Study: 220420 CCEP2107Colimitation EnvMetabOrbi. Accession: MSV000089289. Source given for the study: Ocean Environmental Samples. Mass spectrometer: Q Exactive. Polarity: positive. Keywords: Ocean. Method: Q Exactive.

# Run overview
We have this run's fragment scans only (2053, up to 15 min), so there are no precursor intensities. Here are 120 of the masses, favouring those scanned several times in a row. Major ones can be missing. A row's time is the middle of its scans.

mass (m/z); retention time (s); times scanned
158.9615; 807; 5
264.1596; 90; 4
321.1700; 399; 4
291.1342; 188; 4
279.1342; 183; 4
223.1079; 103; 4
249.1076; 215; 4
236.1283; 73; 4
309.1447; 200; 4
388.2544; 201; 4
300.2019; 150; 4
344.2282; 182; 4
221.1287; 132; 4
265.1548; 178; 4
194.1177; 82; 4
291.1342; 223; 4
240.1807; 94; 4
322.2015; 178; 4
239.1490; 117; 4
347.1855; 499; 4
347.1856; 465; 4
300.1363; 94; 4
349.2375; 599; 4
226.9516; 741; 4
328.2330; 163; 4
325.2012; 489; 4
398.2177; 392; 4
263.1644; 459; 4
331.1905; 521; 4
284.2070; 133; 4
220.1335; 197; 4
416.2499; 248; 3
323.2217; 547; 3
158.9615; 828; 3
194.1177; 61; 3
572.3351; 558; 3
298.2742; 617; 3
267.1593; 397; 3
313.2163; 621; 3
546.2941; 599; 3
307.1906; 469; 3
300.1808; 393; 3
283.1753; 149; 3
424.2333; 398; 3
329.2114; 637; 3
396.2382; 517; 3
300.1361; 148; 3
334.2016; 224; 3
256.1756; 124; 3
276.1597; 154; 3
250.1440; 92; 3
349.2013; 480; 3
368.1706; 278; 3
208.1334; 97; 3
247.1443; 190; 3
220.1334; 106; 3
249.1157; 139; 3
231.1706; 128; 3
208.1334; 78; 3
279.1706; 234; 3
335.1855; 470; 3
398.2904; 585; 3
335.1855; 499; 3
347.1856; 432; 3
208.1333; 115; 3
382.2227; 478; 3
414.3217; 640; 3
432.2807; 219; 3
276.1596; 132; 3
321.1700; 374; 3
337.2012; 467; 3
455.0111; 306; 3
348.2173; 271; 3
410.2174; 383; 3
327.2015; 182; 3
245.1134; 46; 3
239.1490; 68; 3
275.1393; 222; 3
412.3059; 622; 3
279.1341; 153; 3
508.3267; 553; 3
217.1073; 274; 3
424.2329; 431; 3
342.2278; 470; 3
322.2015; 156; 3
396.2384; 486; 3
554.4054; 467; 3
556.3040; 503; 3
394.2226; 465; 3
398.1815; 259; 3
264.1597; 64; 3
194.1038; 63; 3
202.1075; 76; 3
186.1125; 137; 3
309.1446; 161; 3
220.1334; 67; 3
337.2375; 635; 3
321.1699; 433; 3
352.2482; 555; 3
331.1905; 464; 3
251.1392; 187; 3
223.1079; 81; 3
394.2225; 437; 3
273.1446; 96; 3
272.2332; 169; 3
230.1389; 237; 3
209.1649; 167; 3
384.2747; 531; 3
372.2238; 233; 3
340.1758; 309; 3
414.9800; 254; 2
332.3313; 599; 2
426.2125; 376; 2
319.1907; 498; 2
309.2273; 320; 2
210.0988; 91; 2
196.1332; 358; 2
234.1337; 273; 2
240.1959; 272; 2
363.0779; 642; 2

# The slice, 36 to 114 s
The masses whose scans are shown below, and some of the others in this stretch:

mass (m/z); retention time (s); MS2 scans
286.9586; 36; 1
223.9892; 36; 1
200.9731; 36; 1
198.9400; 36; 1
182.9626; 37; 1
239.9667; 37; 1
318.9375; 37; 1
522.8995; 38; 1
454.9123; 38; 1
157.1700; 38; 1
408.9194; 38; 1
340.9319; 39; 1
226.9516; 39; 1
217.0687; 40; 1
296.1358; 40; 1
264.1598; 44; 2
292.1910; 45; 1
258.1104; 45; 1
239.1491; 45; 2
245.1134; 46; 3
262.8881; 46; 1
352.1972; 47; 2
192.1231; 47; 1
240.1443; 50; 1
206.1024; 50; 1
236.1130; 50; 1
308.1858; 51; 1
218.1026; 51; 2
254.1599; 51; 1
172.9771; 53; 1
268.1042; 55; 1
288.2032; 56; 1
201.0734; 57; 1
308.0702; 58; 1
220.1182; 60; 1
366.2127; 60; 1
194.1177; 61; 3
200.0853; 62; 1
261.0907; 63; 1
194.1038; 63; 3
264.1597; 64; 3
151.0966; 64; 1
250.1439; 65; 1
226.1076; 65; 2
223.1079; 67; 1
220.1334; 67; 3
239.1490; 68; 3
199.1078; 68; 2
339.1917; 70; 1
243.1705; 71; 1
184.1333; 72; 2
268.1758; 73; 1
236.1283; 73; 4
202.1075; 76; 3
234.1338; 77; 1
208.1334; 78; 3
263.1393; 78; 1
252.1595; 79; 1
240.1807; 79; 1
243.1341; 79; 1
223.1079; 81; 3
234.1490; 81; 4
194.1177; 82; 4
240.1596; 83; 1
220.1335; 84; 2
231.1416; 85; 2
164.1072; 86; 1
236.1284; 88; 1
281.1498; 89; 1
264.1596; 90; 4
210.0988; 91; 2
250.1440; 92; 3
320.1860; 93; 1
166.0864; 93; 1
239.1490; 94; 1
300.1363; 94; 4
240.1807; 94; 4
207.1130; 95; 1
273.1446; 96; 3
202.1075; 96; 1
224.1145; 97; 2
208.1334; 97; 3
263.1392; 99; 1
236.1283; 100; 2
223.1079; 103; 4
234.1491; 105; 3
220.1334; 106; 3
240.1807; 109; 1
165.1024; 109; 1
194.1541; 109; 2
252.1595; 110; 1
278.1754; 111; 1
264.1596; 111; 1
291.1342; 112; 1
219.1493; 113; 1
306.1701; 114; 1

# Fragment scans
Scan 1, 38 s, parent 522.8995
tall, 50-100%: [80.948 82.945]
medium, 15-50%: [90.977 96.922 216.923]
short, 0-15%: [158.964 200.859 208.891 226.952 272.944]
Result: Likely inorganic or metal-containing ion.

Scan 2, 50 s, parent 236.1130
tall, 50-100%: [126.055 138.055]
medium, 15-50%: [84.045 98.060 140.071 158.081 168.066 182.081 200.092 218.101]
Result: Likely Methyl 2-acetamido-2-deoxy-glucopyranoside, COC1OC(CO)C(O)C(O)C1NC(C)=O or a close isomer (C9H17NO6, [M+H]+). Class: Organooxygen compounds.
Peak formulas, by exact mass:
- m/z 200.092 C9H14NO4+ loss of 2 H2O
- m/z 182.081 C9H12NO3+ loss of 3 H2O
- m/z 168.066 C8H10NO3+
- m/z 158.081 C7H12NO3+ loss of C2H6O3
- m/z 140.071 C7H10NO2+
- m/z 138.055 C7H8NO2+
- m/z 126.055 C6H8NO2+
- m/z 98.060 C5H8NO+
- m/z 84.045 C4H6NO+

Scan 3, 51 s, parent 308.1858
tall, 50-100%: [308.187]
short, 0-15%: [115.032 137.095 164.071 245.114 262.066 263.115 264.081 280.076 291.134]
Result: Best ion formula, uncertain: C17H26NO4+. This scan alone may not settle the call.

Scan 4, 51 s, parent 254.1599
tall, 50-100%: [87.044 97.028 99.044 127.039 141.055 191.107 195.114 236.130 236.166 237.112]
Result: Best ion formula, uncertain: C10H24NO6+. The call may need more than this one scan.

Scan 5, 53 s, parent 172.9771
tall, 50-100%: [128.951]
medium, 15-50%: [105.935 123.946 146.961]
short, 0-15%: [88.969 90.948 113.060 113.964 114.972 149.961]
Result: Likely inorganic or metal-containing ion.

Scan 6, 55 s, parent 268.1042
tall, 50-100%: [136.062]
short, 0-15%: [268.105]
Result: Likely Adenosine, Nc1ncnc2c1ncn2C1OC(CO)C(O)C1O (C10H13N5O4, [M+H]+).
Structure candidates for C10H13N5O4 [M+H]+, most likely first:
- 81% Adenosine, Nc1ncnc2c1ncn2C1OC(CO)C(O)C1O
- 19% something else
Peak formulas, by exact mass:
- m/z 268.105 precursor
- m/z 136.062 C5H6N5+ protonated adenine

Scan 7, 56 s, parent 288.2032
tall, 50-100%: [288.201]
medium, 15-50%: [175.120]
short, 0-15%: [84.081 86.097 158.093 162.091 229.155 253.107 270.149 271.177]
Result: Precursor loses NH3 to 271.177. Small ions: 158.093 C6H12N3O2+, 86.097 C5H12N+, 84.081 C5H10N+.

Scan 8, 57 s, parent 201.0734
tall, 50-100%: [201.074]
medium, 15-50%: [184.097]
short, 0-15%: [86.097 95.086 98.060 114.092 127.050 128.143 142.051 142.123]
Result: Small ions: 127.050 C5H7N2O2+, 98.060 C5H8NO+.

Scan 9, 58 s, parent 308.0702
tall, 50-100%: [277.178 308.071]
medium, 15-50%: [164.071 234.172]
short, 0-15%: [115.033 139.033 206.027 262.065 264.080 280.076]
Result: Ion C13H14N3O4S+, likely [M+H]+ of C13H13N3O4S; structure open.

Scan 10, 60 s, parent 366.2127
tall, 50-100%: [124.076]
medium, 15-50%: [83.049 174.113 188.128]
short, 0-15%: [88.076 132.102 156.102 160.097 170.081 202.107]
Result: Ion C16H32NO8+, likely [M+H]+ of C16H31NO8; structure open.
Peak formulas, by exact mass:
- m/z 202.107 C9H16NO4+
- m/z 188.128 C9H18NO3+
- m/z 174.113 C8H16NO3+
- m/z 170.081 C8H12NO3+
- m/z 160.097 C7H14NO3+
- m/z 156.102 C8H14NO2+
- m/z 132.102 C6H14NO2+
- m/z 124.076 C7H10NO+
- m/z 88.076 C4H10NO+
- m/z 83.049 C5H7O+

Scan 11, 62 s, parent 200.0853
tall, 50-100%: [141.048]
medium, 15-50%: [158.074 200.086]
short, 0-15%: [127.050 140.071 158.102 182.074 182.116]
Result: Ion C8H14N3OS+, likely [M+H]+ of C8H13N3OS; structure open.
Structure candidates for C8H13N3OS [M+H]+, most likely first:
- 10% N-[2-(2-methylsulfanyl-1H-imidazol-5-yl)ethyl]acetamide, CSc1ncc(CCNC(C)=O)[nH]1
- 90% something else
Peak formulas, by exact mass:
- m/z 200.086 precursor
- m/z 182.074 C8H12N3S+ loss of H2O
- m/z 158.074 C6H12N3S+ loss of C2H2O
- m/z 141.048 C6H9N2S+ loss of C2H5NO

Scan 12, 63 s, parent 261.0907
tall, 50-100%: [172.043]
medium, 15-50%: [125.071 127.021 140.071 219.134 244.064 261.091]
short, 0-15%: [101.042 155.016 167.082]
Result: Ion C10H17N2O4S+, likely [M+H]+ of C10H16N2O4S; structure open. Class: Carboxylic acids and derivatives.
Peak formulas, by exact mass:
- m/z 261.091 precursor
- m/z 244.064 C10H14NO4S+ loss of NH3
- m/z 172.043 C7H10NO2S+ loss of C3H7NO2
- m/z 167.082 C8H11N2O2+ loss of C2H6O2S
- m/z 155.016 C7H7O2S+
- m/z 140.071 C7H10NO2+
- m/z 127.021 C6H7OS+
- m/z 125.071 C6H9N2O+
- m/z 101.042 C5H9S+

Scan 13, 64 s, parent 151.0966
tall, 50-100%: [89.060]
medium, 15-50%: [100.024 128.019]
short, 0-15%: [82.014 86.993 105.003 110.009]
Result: Likely Triethylene glycol, OCCOCCOCCO (C6H14O4, [M+H]+). Class: Organooxygen compounds.
Structure candidates for C6H14O4 [M+H]+, most likely first:
- 80% Triethylene glycol, OCCOCCOCCO
- 20% something else
Peak formulas, by exact mass:
- m/z 89.060 C4H9O2+ loss of C2H6O2

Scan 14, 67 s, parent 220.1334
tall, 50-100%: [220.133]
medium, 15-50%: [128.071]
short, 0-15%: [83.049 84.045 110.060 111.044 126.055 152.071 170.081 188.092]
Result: Ion C13H18NO2+, likely [M+H]+ of C13H17NO2; structure open.
Peak formulas, by exact mass:
- m/z 220.133 precursor
- m/z 152.071 C8H10NO2+ loss of C5H8
- m/z 128.071 C6H10NO2+ loss of C7H8
- m/z 126.055 C6H8NO2+ loss of C7H10
- m/z 111.044 C6H7O2+
- m/z 110.060 C6H8NO+
- m/z 84.045 C4H6NO+
- m/z 83.049 C5H7O+

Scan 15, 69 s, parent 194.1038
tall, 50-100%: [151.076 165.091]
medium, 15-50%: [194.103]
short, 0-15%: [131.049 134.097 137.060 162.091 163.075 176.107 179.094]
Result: Ion C8H12N5O+, likely [M+H]+ of C8H11N5O; structure open.

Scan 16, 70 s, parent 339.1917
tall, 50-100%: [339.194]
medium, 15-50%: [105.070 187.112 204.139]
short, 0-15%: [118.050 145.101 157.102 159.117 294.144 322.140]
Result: Best ion formula, uncertain: C17H27N2O5+. Another ion of the same compound would help confirm this.
Peak formulas, by exact mass:
- m/z 339.194 precursor
- m/z 204.139 C13H18NO+
- m/z 187.112 C13H15O+
- m/z 159.117 C12H15+
- m/z 157.102 C12H13+
- m/z 118.050 C4H8NO3+
- m/z 105.070 C8H9+

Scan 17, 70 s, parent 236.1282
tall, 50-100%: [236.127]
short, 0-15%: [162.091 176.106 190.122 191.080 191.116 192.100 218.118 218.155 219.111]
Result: The ion is C13H18NO3+. This scan alone may not settle the call.
Peak formulas, by exact mass:
- m/z 236.127 precursor
- m/z 218.118 C13H16NO2+ loss of H2O
- m/z 176.106 C11H14NO+ loss of C2H4O2
- m/z 162.091 C10H12NO+ loss of C3H6O2

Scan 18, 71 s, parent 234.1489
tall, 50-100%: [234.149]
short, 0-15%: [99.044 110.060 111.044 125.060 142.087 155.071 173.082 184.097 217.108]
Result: Best ion formula, uncertain: C14H20NO2+. This scan alone may not settle the call.
Peak formulas, by exact mass:
- m/z 234.149 precursor
- m/z 142.087 C7H12NO2+ loss of C7H8
- m/z 125.060 C7H9O2+
- m/z 111.044 C6H7O2+
- m/z 110.060 C6H8NO+
- m/z 99.044 C5H7O2+

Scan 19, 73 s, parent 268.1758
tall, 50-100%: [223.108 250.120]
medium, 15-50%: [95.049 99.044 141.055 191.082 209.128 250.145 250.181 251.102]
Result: Unknown.

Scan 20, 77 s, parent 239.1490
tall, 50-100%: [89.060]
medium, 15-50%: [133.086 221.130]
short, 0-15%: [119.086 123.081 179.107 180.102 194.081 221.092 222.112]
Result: Small ions: 89.060 C4H9O2+.

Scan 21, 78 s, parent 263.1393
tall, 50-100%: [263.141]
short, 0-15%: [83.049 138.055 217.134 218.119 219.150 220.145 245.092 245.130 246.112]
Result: The ion is C14H19N2O3+.
Structure candidates, most likely first:
- 7% Prolylyphenylalanine, O=C(O)C(Cc1ccccc1)NC(=O)C1CCCN1 as [M+H]+
- 6% NCCCC(NC(Cc1ccccc1)C(=O)O)C(=O)O as [M+H-H2O]+
- 87% something else
Peak formulas, by exact mass:
- m/z 263.141 precursor
- m/z 246.112 C14H16NO3+ loss of NH3
- m/z 219.150 C13H19N2O+ loss of CO2
- m/z 217.134 C13H17N2O+ loss of CH2O2
- m/z 138.055 C7H8NO2+
- m/z 83.049 C5H7O+

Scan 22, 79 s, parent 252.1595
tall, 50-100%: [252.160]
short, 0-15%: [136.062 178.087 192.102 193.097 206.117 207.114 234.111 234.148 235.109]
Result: The ion is C14H22NO3+. This scan alone may not settle the call.

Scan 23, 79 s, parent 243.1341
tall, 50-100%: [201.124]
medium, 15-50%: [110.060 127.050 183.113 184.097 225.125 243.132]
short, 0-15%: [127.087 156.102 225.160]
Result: The ion is C11H19N2O4+.
Peak formulas, by exact mass:
- m/z 243.132 precursor
- m/z 201.124 C9H17N2O3+ loss of C2H2O
- m/z 184.097 C9H14NO3+ loss of C2H5NO
- m/z 183.113 C9H15N2O2+ loss of C2H4O2
- m/z 156.102 C8H14NO2+ loss of C3H5NO2
- m/z 127.087 C6H11N2O+
- m/z 127.050 C5H7N2O2+
- m/z 110.060 C6H8NO+

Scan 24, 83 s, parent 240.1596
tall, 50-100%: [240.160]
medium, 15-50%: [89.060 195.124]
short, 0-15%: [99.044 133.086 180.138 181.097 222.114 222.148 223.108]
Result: Best ion formula, uncertain: C13H22NO3+. This scan alone may not settle the call.

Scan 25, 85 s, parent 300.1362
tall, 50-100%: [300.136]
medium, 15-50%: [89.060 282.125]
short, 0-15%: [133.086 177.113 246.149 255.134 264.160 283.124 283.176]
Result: Precursor loses H2O to 282.125. Small ions: 89.060 C4H9O2+. Candidate ion formulas, none certain: C14H23NO4P+ 0.84; C15H23ClNO3+ 0.14. If right, neutral C14H22NO4P, [M+H]+.

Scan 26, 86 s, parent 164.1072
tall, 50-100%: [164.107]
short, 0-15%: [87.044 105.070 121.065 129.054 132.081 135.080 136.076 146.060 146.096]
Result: The ion is C10H14NO+.
Peak formulas, by exact mass:
- m/z 164.107 precursor
- m/z 146.096 C10H12N+ loss of H2O
- m/z 136.076 C8H10NO+ loss of C2H4
- m/z 135.080 C9H11O+ loss of CH3N
- m/z 132.081 C9H10N+ loss of CH4O
- m/z 121.065 C8H9O+ loss of C2H5N
- m/z 105.070 C8H9+ loss of C2H5NO

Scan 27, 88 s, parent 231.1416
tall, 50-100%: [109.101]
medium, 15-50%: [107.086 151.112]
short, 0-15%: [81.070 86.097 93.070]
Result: Candidate ion formulas, none certain: C12H23O2S+ 0.76. Under C12H23O2S+: assigned product ions: 151.112 C10H15O+, 109.101 C8H13+, 107.086 C8H11+, 93.070 C7H9+, 81.070 C6H9+.

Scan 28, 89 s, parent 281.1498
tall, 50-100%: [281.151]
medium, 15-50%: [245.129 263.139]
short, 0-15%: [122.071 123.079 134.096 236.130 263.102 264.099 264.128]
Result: Best ion formula, uncertain: C14H21N2O4+. This scan alone may not settle the call.
Peak formulas, by exact mass:
- m/z 281.151 precursor
- m/z 263.139 C14H19N2O3+ loss of H2O
- m/z 245.129 C14H17N2O2+ loss of 2 H2O
- m/z 134.096 C9H12N+

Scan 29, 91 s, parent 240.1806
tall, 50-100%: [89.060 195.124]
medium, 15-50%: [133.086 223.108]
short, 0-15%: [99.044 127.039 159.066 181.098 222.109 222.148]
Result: Ion C10H26NO5+, likely [M+NH4]+ of C10H22O5; structure open. Class: Organooxygen compounds.
Structure candidates for C10H22O5 [M+NH4]+, most likely first:
- 43% 3,6,9,12-Tetraoxatetradecan-1-ol, CCOCCOCCOCCOCCO
- 57% something else
Peak formulas, by exact mass:
- m/z 195.124 C8H19O5+ loss of C2H7N
- m/z 99.044 C5H7O2+
- m/z 89.060 C4H9O2+

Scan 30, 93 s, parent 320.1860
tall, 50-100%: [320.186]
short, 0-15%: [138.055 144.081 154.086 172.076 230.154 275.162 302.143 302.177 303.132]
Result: Best ion formula, uncertain: C18H26NO4+.
Peak formulas, by exact mass:
- m/z 320.186 precursor
- m/z 230.154 C15H20NO+ loss of C3H6O3
- m/z 172.076 C11H10NO+
- m/z 154.086 C8H12NO2+
- m/z 144.081 C10H10N+
- m/z 138.055 C7H8NO2+

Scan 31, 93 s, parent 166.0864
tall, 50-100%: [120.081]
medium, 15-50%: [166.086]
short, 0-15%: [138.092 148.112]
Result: The ion is C9H12NO2+. Class: Carboxylic acids and derivatives.
Peak formulas, by exact mass:
- m/z 166.086 precursor
- m/z 138.092 C8H12NO+ loss of CO
- m/z 120.081 C8H10N+ loss of CH2O2

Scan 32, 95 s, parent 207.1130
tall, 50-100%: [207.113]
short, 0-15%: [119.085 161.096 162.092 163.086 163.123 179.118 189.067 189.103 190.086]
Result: The ion is C11H15N2O2+.
Peak formulas, by exact mass:
- m/z 207.113 precursor
- m/z 190.086 C11H12NO2+ loss of NH3
- m/z 189.103 C11H13N2O+ loss of H2O
- m/z 179.118 C10H15N2O+ loss of CO
- m/z 163.123 C10H15N2+ loss of CO2
- m/z 163.086 C9H11N2O+ loss of C2H4O
- m/z 162.092 C10H12NO+ loss of CH3NO
- m/z 119.085 C9H11+ loss of C2H4N2O2

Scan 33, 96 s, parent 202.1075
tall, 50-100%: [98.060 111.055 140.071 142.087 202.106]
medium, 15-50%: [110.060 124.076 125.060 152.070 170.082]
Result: The ion is C9H16NO4+.
Peak formulas, by exact mass:
- m/z 202.106 precursor
- m/z 170.082 C8H12NO3+ loss of CH4O
- m/z 152.070 C8H10NO2+
- m/z 142.087 C7H12NO2+ loss of C2H4O2
- m/z 140.071 C7H10NO2+ loss of C2H6O2
- m/z 125.060 C7H9O2+ loss of C2H7NO2
- m/z 124.076 C7H10NO+ loss of C2H6O3
- m/z 110.060 C6H8NO+ loss of C3H8O3
- m/z 98.060 C5H8NO+

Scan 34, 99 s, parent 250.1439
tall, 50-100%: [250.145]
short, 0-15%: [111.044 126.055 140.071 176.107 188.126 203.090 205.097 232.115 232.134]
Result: Best ion formula, uncertain: C14H20NO3+.
Peak formulas, by exact mass:
- m/z 250.145 precursor
- m/z 232.134 C14H18NO2+ loss of H2O
- m/z 176.107 C11H14NO+ loss of C3H6O2
- m/z 140.071 C7H10NO2+
- m/z 126.055 C6H8NO2+
- m/z 111.044 C6H7O2+

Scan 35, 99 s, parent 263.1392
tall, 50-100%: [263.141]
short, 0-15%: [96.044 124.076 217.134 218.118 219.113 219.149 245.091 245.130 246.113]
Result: Best ion formula, uncertain: C14H19N2O3+.
Peak formulas, by exact mass:
- m/z 263.141 precursor
- m/z 246.113 C14H16NO3+ loss of NH3
- m/z 219.149 C13H19N2O+ loss of CO2
- m/z 219.113 C12H15N2O2+ loss of C2H4O
- m/z 218.118 C13H16NO2+ loss of CH3NO
- m/z 217.134 C13H17N2O+ loss of CH2O2
- m/z 124.076 C7H10NO+
- m/z 96.044 C5H6NO+

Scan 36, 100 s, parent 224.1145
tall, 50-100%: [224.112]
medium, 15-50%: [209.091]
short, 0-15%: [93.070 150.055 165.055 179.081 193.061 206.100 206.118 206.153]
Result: Small ions: 93.070 C7H9+.

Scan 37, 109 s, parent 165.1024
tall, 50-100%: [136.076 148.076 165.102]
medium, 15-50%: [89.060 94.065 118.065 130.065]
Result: Likely Kynuramine, NCCC(=O)c1ccccc1N (C9H12N2O, [M+H]+). Class: Organooxygen compounds.
Structure candidates for C9H12N2O [M+H]+, most likely first:
- 80% Kynuramine, NCCC(=O)c1ccccc1N
- 20% something else
Peak formulas, by exact mass:
- m/z 165.102 precursor
- m/z 148.076 C9H10NO+ loss of NH3
- m/z 136.076 C8H10NO+ loss of CH3N
- m/z 130.065 C9H8N+ loss of H2O + NH3
- m/z 118.065 C8H8N+ loss of CH5NO
- m/z 94.065 C6H8N+ loss of C3H5NO

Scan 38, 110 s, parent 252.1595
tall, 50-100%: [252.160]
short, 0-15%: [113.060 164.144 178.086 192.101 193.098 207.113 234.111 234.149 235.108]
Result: The ion is C14H22NO3+.
Peak formulas, by exact mass:
- m/z 252.160 precursor
- m/z 234.149 C14H20NO2+ loss of H2O
- m/z 178.086 C10H12NO2+ loss of C4H10O
- m/z 164.144 C11H18N+ loss of C3H4O3
- m/z 113.060 C6H9O2+

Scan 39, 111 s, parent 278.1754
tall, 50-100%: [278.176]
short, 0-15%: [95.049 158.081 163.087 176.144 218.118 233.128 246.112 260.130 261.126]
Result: Best ion formula, uncertain: C16H24NO3+.
Peak formulas, by exact mass:
- m/z 278.176 precursor
- m/z 218.118 C13H16NO2+ loss of C3H8O
- m/z 176.144 C12H18N+
- m/z 158.081 C7H12NO3+
- m/z 95.049 C6H7O+

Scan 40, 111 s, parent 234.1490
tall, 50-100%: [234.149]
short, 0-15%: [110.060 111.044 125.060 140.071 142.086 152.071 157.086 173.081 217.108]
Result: Best ion formula, uncertain: C14H20NO2+.
Peak formulas, by exact mass:
- m/z 234.149 precursor
- m/z 152.071 C8H10NO2+ loss of C6H10
- m/z 142.086 C7H12NO2+ loss of C7H8
- m/z 140.071 C7H10NO2+ loss of C7H10
- m/z 125.060 C7H9O2+
- m/z 111.044 C6H7O2+
- m/z 110.060 C6H8NO+

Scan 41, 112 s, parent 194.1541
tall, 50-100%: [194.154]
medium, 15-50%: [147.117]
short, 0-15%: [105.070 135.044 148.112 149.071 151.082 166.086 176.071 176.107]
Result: Ion C12H20NO+, likely [M+H]+ of C12H19NO; structure open.
Peak formulas, by exact mass:
- m/z 194.154 precursor
- m/z 148.112 C10H14N+ loss of C2H6O
- m/z 147.117 C11H15+ loss of CH5NO
- m/z 105.070 C8H9+ loss of C4H11NO

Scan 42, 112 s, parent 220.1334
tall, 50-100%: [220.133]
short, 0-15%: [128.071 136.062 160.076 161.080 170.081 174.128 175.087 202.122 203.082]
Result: Best ion formula, uncertain: C13H18NO2+.
Peak formulas, by exact mass:
- m/z 220.133 precursor
- m/z 202.122 C13H16NO+ loss of H2O
- m/z 174.128 C12H16N+ loss of CH2O2
- m/z 160.076 C10H10NO+ loss of C3H8O
- m/z 128.071 C6H10NO2+ loss of C7H8

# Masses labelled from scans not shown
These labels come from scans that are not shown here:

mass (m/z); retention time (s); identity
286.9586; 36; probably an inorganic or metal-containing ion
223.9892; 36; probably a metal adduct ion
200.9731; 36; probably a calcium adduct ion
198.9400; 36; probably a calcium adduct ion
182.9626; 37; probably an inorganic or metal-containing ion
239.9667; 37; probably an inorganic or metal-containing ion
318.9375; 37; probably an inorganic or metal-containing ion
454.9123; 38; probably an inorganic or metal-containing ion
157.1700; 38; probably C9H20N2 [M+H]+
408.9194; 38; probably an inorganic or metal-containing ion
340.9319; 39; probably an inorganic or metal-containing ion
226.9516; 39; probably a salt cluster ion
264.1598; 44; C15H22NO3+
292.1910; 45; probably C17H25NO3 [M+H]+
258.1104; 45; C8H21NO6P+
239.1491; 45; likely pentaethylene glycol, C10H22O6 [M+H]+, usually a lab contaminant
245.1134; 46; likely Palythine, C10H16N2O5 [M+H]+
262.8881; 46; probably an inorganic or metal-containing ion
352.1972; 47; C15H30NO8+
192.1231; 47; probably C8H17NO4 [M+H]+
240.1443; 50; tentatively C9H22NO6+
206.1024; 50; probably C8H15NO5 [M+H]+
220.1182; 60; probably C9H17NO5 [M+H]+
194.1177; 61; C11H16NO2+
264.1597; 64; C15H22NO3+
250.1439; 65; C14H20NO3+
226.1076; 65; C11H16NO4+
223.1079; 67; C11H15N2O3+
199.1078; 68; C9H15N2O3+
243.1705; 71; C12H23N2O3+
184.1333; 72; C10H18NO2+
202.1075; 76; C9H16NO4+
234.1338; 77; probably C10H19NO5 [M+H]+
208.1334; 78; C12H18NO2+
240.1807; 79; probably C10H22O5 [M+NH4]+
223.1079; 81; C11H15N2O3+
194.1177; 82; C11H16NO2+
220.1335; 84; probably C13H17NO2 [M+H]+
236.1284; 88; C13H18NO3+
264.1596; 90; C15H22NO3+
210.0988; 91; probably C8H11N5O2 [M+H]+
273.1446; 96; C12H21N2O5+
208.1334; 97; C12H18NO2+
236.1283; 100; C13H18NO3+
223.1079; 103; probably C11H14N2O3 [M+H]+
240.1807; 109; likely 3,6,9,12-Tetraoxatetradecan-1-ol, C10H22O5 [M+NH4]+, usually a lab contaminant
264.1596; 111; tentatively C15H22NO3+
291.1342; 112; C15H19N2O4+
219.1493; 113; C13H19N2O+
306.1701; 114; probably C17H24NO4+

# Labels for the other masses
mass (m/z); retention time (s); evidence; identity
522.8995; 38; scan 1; probably an inorganic or metal-containing ion
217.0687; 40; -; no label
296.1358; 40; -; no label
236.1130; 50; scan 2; likely Methyl 2-acetamido-2-deoxy-glucopyranoside or an isomer, C9H17NO6 [M+H]+
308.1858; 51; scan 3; tentatively C17H26NO4+
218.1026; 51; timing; probably [M+H-H2O]+ of the molecule that gives 236.1130 (likely Methyl 2-acetamido-2-deoxy-glucopyranoside or an isomer)
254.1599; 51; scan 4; tentatively C10H24NO6+
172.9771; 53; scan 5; probably an inorganic or metal-containing ion
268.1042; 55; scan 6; likely Adenosine, C10H13N5O4 [M+H]+
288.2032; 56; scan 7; no label
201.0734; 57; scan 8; no label
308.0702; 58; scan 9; probably C13H13N3O4S [M+H]+
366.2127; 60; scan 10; probably C16H31NO8 [M+H]+
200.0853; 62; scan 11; probably C8H13N3OS [M+H]+
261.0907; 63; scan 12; probably C10H16N2O4S [M+H]+
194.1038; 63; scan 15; probably C8H11N5O [M+H]+
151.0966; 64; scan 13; likely Triethylene glycol, C6H14O4 [M+H]+, usually a lab contaminant
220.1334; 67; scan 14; probably C13H17NO2 [M+H]+
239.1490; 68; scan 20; no label
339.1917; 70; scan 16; tentatively C17H27N2O5+
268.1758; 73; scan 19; no label
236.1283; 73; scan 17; probably C13H18NO3+
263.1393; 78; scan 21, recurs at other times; C14H19N2O3+ (perhaps background, or a peak's tail)
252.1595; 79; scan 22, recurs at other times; probably C14H22NO3+ (perhaps background, or a peak's tail)
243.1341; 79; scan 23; C11H19N2O4+
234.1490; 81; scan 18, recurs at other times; tentatively C14H20NO2+ (perhaps background, or a peak's tail)
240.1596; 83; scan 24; tentatively C13H22NO3+
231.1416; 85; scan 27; no label
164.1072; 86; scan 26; C10H14NO+
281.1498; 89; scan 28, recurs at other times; tentatively C14H21N2O4+ (perhaps background, or a peak's tail)
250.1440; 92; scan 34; tentatively C14H20NO3+
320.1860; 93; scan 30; tentatively C18H26NO4+
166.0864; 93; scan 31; C9H12NO2+
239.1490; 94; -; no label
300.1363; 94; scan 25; no label
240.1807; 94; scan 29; probably C10H22O5 [M+NH4]+
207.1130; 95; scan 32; C11H15N2O2+
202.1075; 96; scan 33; C9H16NO4+
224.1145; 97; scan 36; no label
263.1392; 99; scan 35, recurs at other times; tentatively C14H19N2O3+ (perhaps background, or a peak's tail)
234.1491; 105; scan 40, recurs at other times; tentatively C14H20NO2+ (perhaps background, or a peak's tail)
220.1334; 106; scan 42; tentatively C13H18NO2+
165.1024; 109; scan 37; likely Kynuramine, C9H12N2O [M+H]+
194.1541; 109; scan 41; probably C12H19NO [M+H]+
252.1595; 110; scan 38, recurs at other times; C14H22NO3+ (perhaps background, or a peak's tail)
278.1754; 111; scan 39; tentatively C16H24NO3+

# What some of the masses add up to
- At 50 s, 2 masses probably come from one molecule, likely Methyl 2-acetamido-2-deoxy-glucopyranoside or an isomer (C9H17NO6): 236.1130 [M+H]+ and 218.1026 [M+H-H2O]+.